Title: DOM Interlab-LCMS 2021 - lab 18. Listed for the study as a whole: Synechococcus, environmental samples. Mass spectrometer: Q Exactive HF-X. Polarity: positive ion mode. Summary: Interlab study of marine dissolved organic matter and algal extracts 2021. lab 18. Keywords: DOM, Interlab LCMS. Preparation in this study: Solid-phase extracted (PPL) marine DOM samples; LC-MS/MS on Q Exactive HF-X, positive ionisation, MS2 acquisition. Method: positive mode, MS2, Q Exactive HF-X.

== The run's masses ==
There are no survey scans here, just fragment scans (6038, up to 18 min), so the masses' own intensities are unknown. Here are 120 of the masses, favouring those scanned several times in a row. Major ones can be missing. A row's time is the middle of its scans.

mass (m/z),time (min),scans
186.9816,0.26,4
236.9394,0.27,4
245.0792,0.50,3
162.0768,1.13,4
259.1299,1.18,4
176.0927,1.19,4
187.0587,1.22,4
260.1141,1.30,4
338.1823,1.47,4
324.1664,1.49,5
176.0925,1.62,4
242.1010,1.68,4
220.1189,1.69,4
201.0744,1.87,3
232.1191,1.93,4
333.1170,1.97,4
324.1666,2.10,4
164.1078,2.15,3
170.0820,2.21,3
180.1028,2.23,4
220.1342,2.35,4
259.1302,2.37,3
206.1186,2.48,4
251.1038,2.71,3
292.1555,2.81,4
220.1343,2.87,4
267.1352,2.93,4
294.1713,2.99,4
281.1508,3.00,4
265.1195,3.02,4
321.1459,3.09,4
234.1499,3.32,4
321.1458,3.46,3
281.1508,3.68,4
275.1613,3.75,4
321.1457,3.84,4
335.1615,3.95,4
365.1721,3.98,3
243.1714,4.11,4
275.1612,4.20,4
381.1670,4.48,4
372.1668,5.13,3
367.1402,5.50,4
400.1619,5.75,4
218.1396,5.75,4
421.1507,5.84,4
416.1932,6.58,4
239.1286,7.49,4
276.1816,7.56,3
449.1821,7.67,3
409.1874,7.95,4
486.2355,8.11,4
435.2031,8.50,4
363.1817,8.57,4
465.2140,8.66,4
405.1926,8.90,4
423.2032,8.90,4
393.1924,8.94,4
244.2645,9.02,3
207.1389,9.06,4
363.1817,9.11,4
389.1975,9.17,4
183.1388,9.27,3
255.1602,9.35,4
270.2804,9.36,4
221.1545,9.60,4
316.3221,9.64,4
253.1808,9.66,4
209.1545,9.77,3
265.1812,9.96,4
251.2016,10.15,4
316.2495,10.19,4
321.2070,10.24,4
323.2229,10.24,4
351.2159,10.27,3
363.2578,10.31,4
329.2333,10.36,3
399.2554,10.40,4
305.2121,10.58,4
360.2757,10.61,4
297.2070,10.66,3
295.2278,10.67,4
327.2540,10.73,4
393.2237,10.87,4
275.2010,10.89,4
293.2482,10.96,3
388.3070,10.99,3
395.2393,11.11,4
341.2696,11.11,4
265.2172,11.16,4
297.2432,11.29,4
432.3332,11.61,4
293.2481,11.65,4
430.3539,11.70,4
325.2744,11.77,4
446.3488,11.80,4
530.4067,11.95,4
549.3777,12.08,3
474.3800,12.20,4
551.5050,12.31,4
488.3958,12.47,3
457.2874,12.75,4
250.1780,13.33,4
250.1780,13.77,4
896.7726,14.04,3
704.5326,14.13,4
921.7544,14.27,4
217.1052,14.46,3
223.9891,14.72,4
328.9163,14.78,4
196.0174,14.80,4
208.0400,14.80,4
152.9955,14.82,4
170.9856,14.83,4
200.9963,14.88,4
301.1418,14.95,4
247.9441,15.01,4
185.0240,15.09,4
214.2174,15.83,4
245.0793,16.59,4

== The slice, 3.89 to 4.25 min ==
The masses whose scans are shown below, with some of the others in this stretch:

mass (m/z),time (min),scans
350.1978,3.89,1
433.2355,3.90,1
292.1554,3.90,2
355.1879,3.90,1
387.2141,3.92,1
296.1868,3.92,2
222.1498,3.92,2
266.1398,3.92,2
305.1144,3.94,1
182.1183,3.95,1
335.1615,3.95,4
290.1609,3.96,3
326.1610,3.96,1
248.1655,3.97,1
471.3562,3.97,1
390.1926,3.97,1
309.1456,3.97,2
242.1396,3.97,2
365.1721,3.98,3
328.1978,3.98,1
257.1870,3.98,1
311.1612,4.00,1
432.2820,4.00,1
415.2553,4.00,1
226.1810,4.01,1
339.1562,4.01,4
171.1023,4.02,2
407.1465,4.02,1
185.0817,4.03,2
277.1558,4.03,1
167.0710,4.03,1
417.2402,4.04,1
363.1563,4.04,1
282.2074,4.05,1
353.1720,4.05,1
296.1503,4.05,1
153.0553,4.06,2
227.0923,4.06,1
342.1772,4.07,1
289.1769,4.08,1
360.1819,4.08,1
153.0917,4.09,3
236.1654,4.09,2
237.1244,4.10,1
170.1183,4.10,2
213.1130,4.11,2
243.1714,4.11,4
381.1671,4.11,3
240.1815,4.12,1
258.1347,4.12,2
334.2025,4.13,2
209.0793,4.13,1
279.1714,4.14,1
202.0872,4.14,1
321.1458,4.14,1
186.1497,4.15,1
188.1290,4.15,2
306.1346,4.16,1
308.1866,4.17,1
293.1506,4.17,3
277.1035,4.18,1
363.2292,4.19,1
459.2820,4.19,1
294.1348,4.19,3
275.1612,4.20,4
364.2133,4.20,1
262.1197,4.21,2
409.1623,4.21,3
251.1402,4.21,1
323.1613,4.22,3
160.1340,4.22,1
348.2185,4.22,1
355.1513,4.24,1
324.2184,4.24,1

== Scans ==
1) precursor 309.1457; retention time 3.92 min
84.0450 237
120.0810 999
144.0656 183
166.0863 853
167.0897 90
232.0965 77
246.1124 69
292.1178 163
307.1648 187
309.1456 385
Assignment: Composition C15H21N2O5+; not identified further. Confidence 1.00. Class: Carboxylic acids and derivatives.
Peaks:
- 309.1456 C15H21N2O5+ precursor
- 292.1178 C15H18NO5+
- 246.1124 C14H16NO3+
- 232.0965 C13H14NO3+
- 166.0863 C9H12NO2+
- 144.0656 C6H10NO3+
- 120.0810 C8H10N+
- 84.0450 C4H6NO+

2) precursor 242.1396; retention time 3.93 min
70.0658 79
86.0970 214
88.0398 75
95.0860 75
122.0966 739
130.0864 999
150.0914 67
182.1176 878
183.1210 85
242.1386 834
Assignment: Composition C12H20NO4+; not identified further. Confidence 1.00. Class: Carboxylic acids and derivatives.
Peaks:
- 242.1386 C12H20NO4+ precursor
- 182.1176 C10H16NO2+
- 150.0914 C9H12NO+
- 130.0864 C6H12NO2+
- 122.0966 C8H12N+
- 95.0860 C7H11+
- 88.0398 C3H6NO2+
- 86.0970 C5H12N+
- 70.0658 C4H8N+

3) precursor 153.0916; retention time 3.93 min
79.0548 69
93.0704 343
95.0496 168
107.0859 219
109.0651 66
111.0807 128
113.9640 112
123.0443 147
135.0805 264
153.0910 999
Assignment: Composition C9H13O2+; not identified further. Confidence 1.00.
Peaks:
- 153.0910 C9H13O2+ precursor
- 135.0805 C9H11O+
- 123.0443 C7H7O2+
- 111.0807 C7H11O+
- 109.0651 C7H9O+
- 107.0859 C8H11+
- 95.0496 C6H7O+
- 93.0704 C7H9+
- 79.0548 C6H7+

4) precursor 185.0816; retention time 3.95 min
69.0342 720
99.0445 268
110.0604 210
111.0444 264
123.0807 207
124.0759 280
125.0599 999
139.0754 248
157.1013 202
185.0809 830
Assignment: Neutral losses: CH2O2 to 139.0754, C2H4O2 to 125.0599. By mass alone: 99.0445 C5H7O2+, 69.0342 C4H5O+.

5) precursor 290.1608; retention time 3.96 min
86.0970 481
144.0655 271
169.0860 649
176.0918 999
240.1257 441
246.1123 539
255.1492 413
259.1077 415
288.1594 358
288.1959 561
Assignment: Ion formula probably C13H24NO6+. A better scan would help confirm this.

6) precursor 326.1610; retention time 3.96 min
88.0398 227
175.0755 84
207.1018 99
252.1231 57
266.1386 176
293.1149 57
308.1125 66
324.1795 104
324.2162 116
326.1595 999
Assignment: C16H24NO6+; most likely C16H23NO6 as [M+H]+. No structure assigned. Confidence 0.83. Class: Carboxylic acids and derivatives.
Peaks:
- 326.1595 C16H24NO6+ precursor
- 266.1386 C14H20NO4+
- 252.1231 C13H18NO4+
- 207.1018 C12H15O3+
- 175.0755 C11H11O2+
- 88.0398 C3H6NO2+

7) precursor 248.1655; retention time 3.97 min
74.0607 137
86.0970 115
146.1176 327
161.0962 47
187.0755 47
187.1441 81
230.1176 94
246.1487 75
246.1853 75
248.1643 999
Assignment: Composition C15H22NO2+; not identified further. Confidence 0.98.
Peaks:
- 248.1643 C15H22NO2+ precursor
- 161.0962 C11H13O+
- 146.1176 C7H16NO2+
- 86.0970 C5H12N+
- 74.0607 C3H8NO+
Chance of each structure for C15H21NO2 [M+H]+:
- Naxagolide, CCCN1CCOC2c3cc(O)ccc3CCC21, p=32%
- not listed, p=68%

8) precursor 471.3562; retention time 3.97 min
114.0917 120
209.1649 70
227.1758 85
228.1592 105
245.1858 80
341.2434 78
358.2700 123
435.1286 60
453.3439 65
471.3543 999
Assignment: [M+H]+ of C24H46N4O5; best candidate, uncertain: NCCCCCC(=O)NCCCCCC(=O)NCCCCCC(=O)NCCCCCC(=O)O. A better scan would help confirm this. Confidence 0.59.
Peaks:
- 471.3543 C24H47N4O5+ precursor
- 453.3439 C24H45N4O4+
- 358.2700 C18H36N3O4+
- 341.2434 C18H33N2O4+
- 245.1858 C12H25N2O3+
- 228.1592 C12H22NO3+
- 227.1758 C12H23N2O2+
- 209.1649 C12H21N2O+
- 114.0917 C6H12NO+
Chance of each structure for C24H46N4O5 [M+H]+:
- NCCCCCC(=O)NCCCCCC(=O)NCCCCCC(=O)NCCCCCC(=O)O, p=59%
- not listed, p=41%

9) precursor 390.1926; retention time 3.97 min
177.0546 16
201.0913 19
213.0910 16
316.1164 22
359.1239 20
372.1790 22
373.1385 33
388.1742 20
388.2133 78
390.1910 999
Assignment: Ion formula probably C21H28NO6+.

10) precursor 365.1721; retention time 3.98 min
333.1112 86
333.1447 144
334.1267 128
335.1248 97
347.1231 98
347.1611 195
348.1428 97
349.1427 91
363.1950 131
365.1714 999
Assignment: Ion formula probably C18H25N2O6+. A better scan would help confirm this. Confidence 0.80.
Peaks:
- 365.1714 C18H25N2O6+ precursor
- 348.1428 C18H22NO6+
- 347.1611 C18H23N2O5+
- 335.1248 C16H19N2O6+
- 333.1447 C17H21N2O5+

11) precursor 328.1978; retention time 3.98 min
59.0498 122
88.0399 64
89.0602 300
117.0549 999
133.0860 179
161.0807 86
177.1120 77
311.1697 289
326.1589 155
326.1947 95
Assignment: C13H30NO8+; most likely C13H26O8 as [M+NH4]+. No structure assigned. Confidence 0.95.
Peaks:
- 311.1697 C13H27O8+
- 177.1120 C8H17O4+
- 161.0807 C7H13O4+
- 133.0860 C6H13O3+
- 117.0549 C5H9O3+
- 89.0602 C4H9O2+
- 59.0498 C3H7O+
Chance of each structure for C13H26O8 [M+NH4]+:
- O=COCCOCCOCCOCCOCCOCCO, p=45%
- COC(=O)COCCOCCOCCOCCOCCO, p=11%
- not listed, p=44%

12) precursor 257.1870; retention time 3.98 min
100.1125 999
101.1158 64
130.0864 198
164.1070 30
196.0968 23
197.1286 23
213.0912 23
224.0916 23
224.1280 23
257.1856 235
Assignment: C13H25N2O3+; most likely C13H24N2O3 as [M+H]+. No structure assigned. Confidence 0.96. Class: Carboxylic acids and derivatives.
Peaks:
- 257.1856 C13H25N2O3+ precursor
- 130.0864 C6H12NO2+
- 100.1125 C6H14N+

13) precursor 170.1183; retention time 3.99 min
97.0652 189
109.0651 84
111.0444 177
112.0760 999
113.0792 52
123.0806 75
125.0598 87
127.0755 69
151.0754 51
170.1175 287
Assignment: Composition C9H16NO2+; not identified further. Confidence 1.00.
Peaks:
- 170.1175 C9H16NO2+ precursor
- 127.0755 C7H11O2+
- 125.0598 C7H9O2+
- 123.0806 C8H11O+
- 112.0760 C6H10NO+
- 111.0444 C6H7O2+
- 109.0651 C7H9O+
- 97.0652 C6H9O+

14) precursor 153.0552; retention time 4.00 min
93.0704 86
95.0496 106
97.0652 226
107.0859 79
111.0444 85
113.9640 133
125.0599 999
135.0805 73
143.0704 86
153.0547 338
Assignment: Composition C8H9O3+; not identified further. Confidence 1.00.
Peaks:
- 153.0547 C8H9O3+ precursor
- 125.0599 C7H9O2+
- 111.0444 C6H7O2+
- 97.0652 C6H9O+
- 95.0496 C6H7O+

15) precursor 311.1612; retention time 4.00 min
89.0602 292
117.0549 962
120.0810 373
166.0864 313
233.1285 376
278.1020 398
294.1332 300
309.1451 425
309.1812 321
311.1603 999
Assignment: Ion formula probably C15H23N2O5+. Confidence 0.67.
Peaks:
- 311.1603 C15H23N2O5+ precursor
- 294.1332 C15H20NO5+
- 233.1285 C13H17N2O2+
- 166.0864 C9H12NO2+
- 120.0810 C8H10N+
- 117.0549 C5H9O3+
- 89.0602 C4H9O2+

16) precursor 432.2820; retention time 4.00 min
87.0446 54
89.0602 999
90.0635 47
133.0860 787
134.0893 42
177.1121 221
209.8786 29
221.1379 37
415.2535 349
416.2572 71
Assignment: Likely Nonaethylene glycol, OCCOCCOCCOCCOCCOCCOCCOCCOCCO (C18H38O10, [M+NH4]+). Confidence 0.87.
Peaks:
- 415.2535 C18H39O10+
- 177.1121 C8H17O4+ from *CCOCCOCCOCCO
- 133.0860 C6H13O3+ from *CCOCCOCCO
- 89.0602 C4H9O2+ from *CCOCCO
- 87.0446 C4H7O2+
Chance of each structure for C18H38O10 [M+NH4]+:
- Nonaethylene glycol, OCCOCCOCCOCCOCCOCCOCCOCCOCCO, p=87%
- not listed, p=13%

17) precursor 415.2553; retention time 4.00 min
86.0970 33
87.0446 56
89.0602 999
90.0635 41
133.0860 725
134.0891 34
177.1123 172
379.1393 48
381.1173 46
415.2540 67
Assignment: Comes out with scan 16, and the two masses fit one molecule, C18H38O10, as [M+NH4]+ there and [M+H]+ here. [M+H]+ of C18H38O10: Nonaethylene glycol, OCCOCCOCCOCCOCCOCCOCCOCCOCCO. Confidence 0.93.
Peaks:
- 415.2540 C18H39O10+ precursor
- 177.1123 C8H17O4+ from *CCOCCOCCOCCO
- 133.0860 C6H13O3+ from *CCOCCOCCO
- 89.0602 C4H9O2+ from *CCOCCO
- 87.0446 C4H7O2+
Chance of each structure for C18H38O10 [M+H]+:
- Nonaethylene glycol, OCCOCCOCCOCCOCCOCCOCCOCCOCCO, p=93%
- not listed, p=7%

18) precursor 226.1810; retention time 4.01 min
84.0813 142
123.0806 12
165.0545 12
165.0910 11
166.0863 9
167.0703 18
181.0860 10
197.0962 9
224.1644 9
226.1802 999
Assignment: C13H24NO2+; most likely C13H23NO2 as [M+H]+. No structure assigned. Confidence 0.72.
Peaks:
- 226.1802 C13H24NO2+ precursor
- 123.0806 C8H11O+
- 84.0813 C5H10N+

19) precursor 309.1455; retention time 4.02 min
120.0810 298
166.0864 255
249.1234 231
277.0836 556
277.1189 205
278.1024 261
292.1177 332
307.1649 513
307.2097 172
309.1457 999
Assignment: C15H21N2O5+; most likely C15H20N2O5 as [M+H]+. No structure assigned. Confidence 0.80.
Peaks:
- 309.1457 C15H21N2O5+ precursor
- 292.1177 C15H18NO5+
- 278.1024 C14H16NO5+
- 277.1189 C14H17N2O4+
- 249.1234 C13H17N2O3+
- 166.0864 C9H12NO2+
- 120.0810 C8H10N+

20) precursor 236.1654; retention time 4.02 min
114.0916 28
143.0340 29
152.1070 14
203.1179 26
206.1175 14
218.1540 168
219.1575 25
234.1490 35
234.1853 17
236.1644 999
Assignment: C14H22NO2+; most likely C14H21NO2 as [M+H]+. No structure assigned. Confidence 0.95.
Peaks:
- 236.1644 C14H22NO2+ precursor
- 218.1540 C14H20NO+
- 206.1175 C12H16NO2+
- 152.1070 C9H14NO+
- 114.0916 C6H12NO+

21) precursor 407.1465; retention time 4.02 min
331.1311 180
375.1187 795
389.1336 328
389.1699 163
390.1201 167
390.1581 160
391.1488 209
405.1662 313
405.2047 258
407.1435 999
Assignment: Ion formula probably C19H23N2O8+. Confidence 0.82.
Peaks:
- 407.1435 C19H23N2O8+ precursor
- 390.1201 C19H20NO8+
- 389.1336 C19H21N2O7+
- 375.1187 C18H19N2O7+
- 331.1311 C17H19N2O5+

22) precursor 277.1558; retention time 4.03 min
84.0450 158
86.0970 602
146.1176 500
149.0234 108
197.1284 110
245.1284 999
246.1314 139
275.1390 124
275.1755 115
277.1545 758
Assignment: Ion formula probably C15H21N2O3+. Possibly formed in the source. Confidence 0.76.
Peaks:
- 277.1545 C15H21N2O3+ precursor
- 245.1284 C14H17N2O2+
- 197.1284 C10H17N2O2+
- 149.0234 C8H5O3+
- 146.1176 C7H16NO2+
- 86.0970 C5H12N+
- 84.0450 C4H6NO+

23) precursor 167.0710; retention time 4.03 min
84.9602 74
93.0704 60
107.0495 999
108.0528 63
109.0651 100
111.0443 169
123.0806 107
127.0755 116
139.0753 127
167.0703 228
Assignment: Composition C9H11O3+; not identified further. Confidence 1.00.
Peaks:
- 167.0703 C9H11O3+ precursor
- 139.0753 C8H11O2+
- 123.0806 C8H11O+
- 111.0443 C6H7O2+
- 109.0651 C7H9O+
- 107.0495 C7H7O+
- 93.0704 C7H9+

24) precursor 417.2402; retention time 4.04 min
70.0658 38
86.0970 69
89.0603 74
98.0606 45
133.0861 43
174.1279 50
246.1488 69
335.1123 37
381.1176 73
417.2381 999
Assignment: Ion formula probably C23H33N2O5+. Confidence 0.66.
Peaks:
- 417.2381 C23H33N2O5+ precursor
- 246.1488 C15H20NO2+
- 174.1279 C12H16N+
- 98.0606 C5H8NO+
- 86.0970 C5H12N+
- 70.0658 C4H8N+

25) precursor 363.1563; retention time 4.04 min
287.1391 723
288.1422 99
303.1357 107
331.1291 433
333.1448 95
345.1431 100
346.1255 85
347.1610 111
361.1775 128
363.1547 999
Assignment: Ion formula probably C18H23N2O6+. Confidence 0.52.
Peaks:
- 363.1547 C18H23N2O6+ precursor
- 345.1431 C18H21N2O5+
- 333.1448 C17H21N2O5+
- 331.1291 C17H19N2O5+
- 303.1357 C16H19N2O4+
- 287.1391 C16H19N2O3+

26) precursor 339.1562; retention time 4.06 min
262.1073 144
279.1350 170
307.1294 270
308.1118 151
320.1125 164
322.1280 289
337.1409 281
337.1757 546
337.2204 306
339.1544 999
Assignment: Neutral losses: NH3 to 322.1280, CH4O to 307.1294, C2H4O2 to 279.1350.

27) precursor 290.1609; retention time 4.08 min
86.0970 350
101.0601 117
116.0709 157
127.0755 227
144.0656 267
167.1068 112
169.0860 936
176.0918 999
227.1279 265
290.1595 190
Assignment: Ion formula probably C13H24NO6+. Confidence 0.83.
Peaks:
- 290.1595 C13H24NO6+ precursor
- 227.1279 C12H19O4+
- 176.0918 C7H14NO4+
- 169.0860 C9H13O3+
- 167.1068 C10H15O2+
- 144.0656 C6H10NO3+
- 127.0755 C7H11O2+
- 116.0709 C5H10NO2+
- 101.0601 C5H9O2+
- 86.0970 C5H12N+

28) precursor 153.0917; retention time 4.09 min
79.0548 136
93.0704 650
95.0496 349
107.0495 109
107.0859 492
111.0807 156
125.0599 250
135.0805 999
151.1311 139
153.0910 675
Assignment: Composition C9H13O2+; not identified further. Confidence 1.00.
Peaks:
- 153.0910 C9H13O2+ precursor
- 135.0805 C9H11O+
- 125.0599 C7H9O2+
- 111.0807 C7H11O+
- 107.0859 C8H11+
- 107.0495 C7H7O+
- 95.0496 C6H7O+
- 93.0704 C7H9+
- 79.0548 C6H7+

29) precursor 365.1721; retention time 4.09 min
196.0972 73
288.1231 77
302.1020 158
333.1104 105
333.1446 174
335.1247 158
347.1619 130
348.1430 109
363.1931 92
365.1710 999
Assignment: C18H25N2O6+; most likely C18H21NO6 as [M+NH4]+. No structure assigned. A better scan would help confirm this. Confidence 0.85.
Peaks:
- 365.1710 C18H25N2O6+ precursor
- 348.1430 C18H22NO6+
- 347.1619 C18H23N2O5+
- 335.1247 C16H19N2O6+
- 333.1446 C17H21N2O5+
- 302.1020 C16H16NO5+
- 288.1231 C16H18NO4+
- 196.0972 C10H14NO3+

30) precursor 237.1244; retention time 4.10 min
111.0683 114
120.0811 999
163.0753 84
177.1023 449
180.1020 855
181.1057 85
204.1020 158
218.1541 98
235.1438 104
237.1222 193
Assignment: C12H17N2O3+; most likely C12H16N2O3 as [M+H]+. No structure assigned. Confidence 0.94.
Peaks:
- 237.1222 C12H17N2O3+ precursor
- 180.1020 C10H14NO2+
- 177.1023 C10H13N2O+
- 163.0753 C10H11O2+
- 120.0811 C8H10N+
Chance of each structure for C12H16N2O3 [M+H]+:
- methyl (2S)-2-[(2-aminoacetyl)amino]-3-phenylpropanoate, COC(=O)C(Cc1ccccc1)NC(=O)CN, p=53%
- not listed, p=47%

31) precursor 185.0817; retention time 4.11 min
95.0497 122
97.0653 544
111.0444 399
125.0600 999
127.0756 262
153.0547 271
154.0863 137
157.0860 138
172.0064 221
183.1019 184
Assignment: Composition C9H13O4+; not identified further. A better scan would help confirm this. Confidence 0.91.
Peaks:
- 157.0860 C8H13O3+
- 153.0547 C8H9O3+
- 127.0756 C7H11O2+
- 125.0600 C7H9O2+
- 111.0444 C6H7O2+
- 97.0653 C6H9O+
- 95.0497 C6H7O+
Chance of each structure for C9H12O4 [M+H]+:
- methyl 2-acetyl-5-oxocyclopentane-1-carboxylate, COC(=O)C1C(=O)CCC1C(C)=O, p=9%
- methyl 3-methoxy-5-oxocyclohex-3-ene-1-carboxylate, COC(=O)C1CC(=O)C=C(OC)C1, p=4%
- not listed, p=87%

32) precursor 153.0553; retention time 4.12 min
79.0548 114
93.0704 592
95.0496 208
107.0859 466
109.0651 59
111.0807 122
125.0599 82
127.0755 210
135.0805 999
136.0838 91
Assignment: Composition C8H9O3+; not identified further. Some main peaks are unassigned, so the spectrum may be mixed.

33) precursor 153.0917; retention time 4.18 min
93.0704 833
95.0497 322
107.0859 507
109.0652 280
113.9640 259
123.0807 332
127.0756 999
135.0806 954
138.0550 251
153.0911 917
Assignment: Composition C9H13O2+; not identified further. Confidence 1.00.
Peaks:
- 153.0911 C9H13O2+ precursor
- 135.0806 C9H11O+
- 127.0756 C7H11O2+
- 123.0807 C8H11O+
- 109.0652 C7H9O+
- 107.0859 C8H11+
- 95.0497 C6H7O+
- 93.0704 C7H9+

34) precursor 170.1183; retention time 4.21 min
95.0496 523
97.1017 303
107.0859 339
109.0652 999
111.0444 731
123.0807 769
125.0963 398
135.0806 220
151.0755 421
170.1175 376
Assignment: Composition C9H16NO2+; not identified further. Confidence 1.00.
Peaks:
- 170.1175 C9H16NO2+ precursor
- 135.0806 C9H11O+
- 125.0963 C8H13O+
- 123.0807 C8H11O+
- 111.0444 C6H7O2+
- 109.0652 C7H9O+
- 107.0859 C8H11+
- 97.1017 C7H13+
- 95.0496 C6H7O+

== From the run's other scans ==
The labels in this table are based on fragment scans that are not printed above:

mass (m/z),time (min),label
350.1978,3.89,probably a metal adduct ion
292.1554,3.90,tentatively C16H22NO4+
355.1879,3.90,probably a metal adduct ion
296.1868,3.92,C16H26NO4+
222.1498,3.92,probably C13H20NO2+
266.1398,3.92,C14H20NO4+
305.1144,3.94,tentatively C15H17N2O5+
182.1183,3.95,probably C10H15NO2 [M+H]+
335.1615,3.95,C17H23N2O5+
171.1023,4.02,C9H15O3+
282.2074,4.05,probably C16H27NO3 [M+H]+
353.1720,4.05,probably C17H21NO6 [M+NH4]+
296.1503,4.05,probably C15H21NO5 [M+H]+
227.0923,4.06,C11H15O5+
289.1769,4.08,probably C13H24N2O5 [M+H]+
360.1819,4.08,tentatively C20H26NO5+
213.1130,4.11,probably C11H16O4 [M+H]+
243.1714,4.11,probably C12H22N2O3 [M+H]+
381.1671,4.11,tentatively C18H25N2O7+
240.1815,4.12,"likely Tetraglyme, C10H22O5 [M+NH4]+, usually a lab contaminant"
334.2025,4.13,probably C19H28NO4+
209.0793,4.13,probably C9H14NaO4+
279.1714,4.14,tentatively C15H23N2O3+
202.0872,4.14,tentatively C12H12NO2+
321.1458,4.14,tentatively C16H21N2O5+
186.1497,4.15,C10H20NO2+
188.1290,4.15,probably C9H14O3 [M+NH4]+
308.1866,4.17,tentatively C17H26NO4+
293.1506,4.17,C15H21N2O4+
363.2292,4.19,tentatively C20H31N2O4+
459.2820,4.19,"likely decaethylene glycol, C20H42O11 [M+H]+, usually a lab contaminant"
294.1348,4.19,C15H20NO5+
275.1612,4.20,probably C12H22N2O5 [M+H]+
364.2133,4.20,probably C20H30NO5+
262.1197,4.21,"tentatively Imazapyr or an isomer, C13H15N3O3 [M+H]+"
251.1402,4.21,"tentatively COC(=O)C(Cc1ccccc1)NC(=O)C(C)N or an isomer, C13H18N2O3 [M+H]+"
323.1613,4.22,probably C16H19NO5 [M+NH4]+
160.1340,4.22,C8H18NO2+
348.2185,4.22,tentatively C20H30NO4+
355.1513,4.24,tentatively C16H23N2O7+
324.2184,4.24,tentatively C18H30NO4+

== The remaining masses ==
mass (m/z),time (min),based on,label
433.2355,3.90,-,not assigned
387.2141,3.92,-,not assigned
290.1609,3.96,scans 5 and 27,tentatively C13H24NO6+
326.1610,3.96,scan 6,probably C16H23NO6 [M+H]+
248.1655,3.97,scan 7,C15H22NO2+
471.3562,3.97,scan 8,"tentatively NCCCCCC(=O)NCCCCCC(=O)NCCCCCC(=O)NCCCCCC(=O)O, C24H46N4O5 [M+H]+, usually a lab contaminant"
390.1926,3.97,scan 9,tentatively C21H28NO6+
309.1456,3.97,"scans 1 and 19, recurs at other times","probably C15H20N2O5 [M+H]+ (perhaps background, or a peak's tail)"
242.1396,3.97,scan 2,C12H20NO4+
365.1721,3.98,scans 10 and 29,probably C18H21NO6 [M+NH4]+
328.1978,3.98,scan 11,probably C13H26O8 [M+NH4]+
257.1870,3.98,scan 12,probably C13H24N2O3 [M+H]+
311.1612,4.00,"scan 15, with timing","tentatively C15H23N2O5+, though it may just be [M+Na]+ of the molecule that gives 289.1769 (C13H24N2O5)"
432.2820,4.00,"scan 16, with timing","probably [M+NH4]+ of the molecule that gives 415.2553 (Nonaethylene glycol), usually a lab contaminant"
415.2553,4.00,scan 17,"Nonaethylene glycol, C18H38O10 [M+H]+, usually a lab contaminant"
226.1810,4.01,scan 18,probably C13H23NO2 [M+H]+
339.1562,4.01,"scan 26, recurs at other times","not assigned (perhaps background, or a peak's tail)"
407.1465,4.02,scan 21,tentatively C19H23N2O8+
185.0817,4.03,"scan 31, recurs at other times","probably C9H13O4+ (perhaps background, or a peak's tail)"
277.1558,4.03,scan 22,tentatively C15H21N2O3+
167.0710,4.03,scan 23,C9H11O3+
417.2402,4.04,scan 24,tentatively C23H33N2O5+
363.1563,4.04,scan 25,tentatively C18H23N2O6+
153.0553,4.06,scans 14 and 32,C8H9O3+
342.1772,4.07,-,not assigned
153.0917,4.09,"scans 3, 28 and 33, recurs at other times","C9H13O2+ (perhaps background, or a peak's tail)"
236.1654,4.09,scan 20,probably C14H21NO2 [M+H]+
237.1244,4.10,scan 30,probably C12H16N2O3 [M+H]+
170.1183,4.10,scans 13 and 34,C9H16NO2+
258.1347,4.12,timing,probably [M+H-NH3]+ of the molecule that gives 275.1612 (C12H22N2O5)
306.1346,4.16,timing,probably [M+H]+ of the molecule that gives 323.1613 (C16H19NO5)
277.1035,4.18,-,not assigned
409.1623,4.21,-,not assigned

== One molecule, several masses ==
- At 4.00 min, 2 masses probably come from one molecule, Nonaethylene glycol (C18H38O10), usually a lab contaminant: 415.2553 [M+H]+ and 432.2820 [M+NH4]+.
- At 4.20 min, 2 masses probably come from one molecule, C12H22N2O5: 275.1612 [M+H]+ and 258.1347 [M+H-NH3]+.
- At 4.22 min, 2 masses probably come from one molecule, C16H19NO5: 323.1613 [M+NH4]+ and 306.1346 [M+H]+.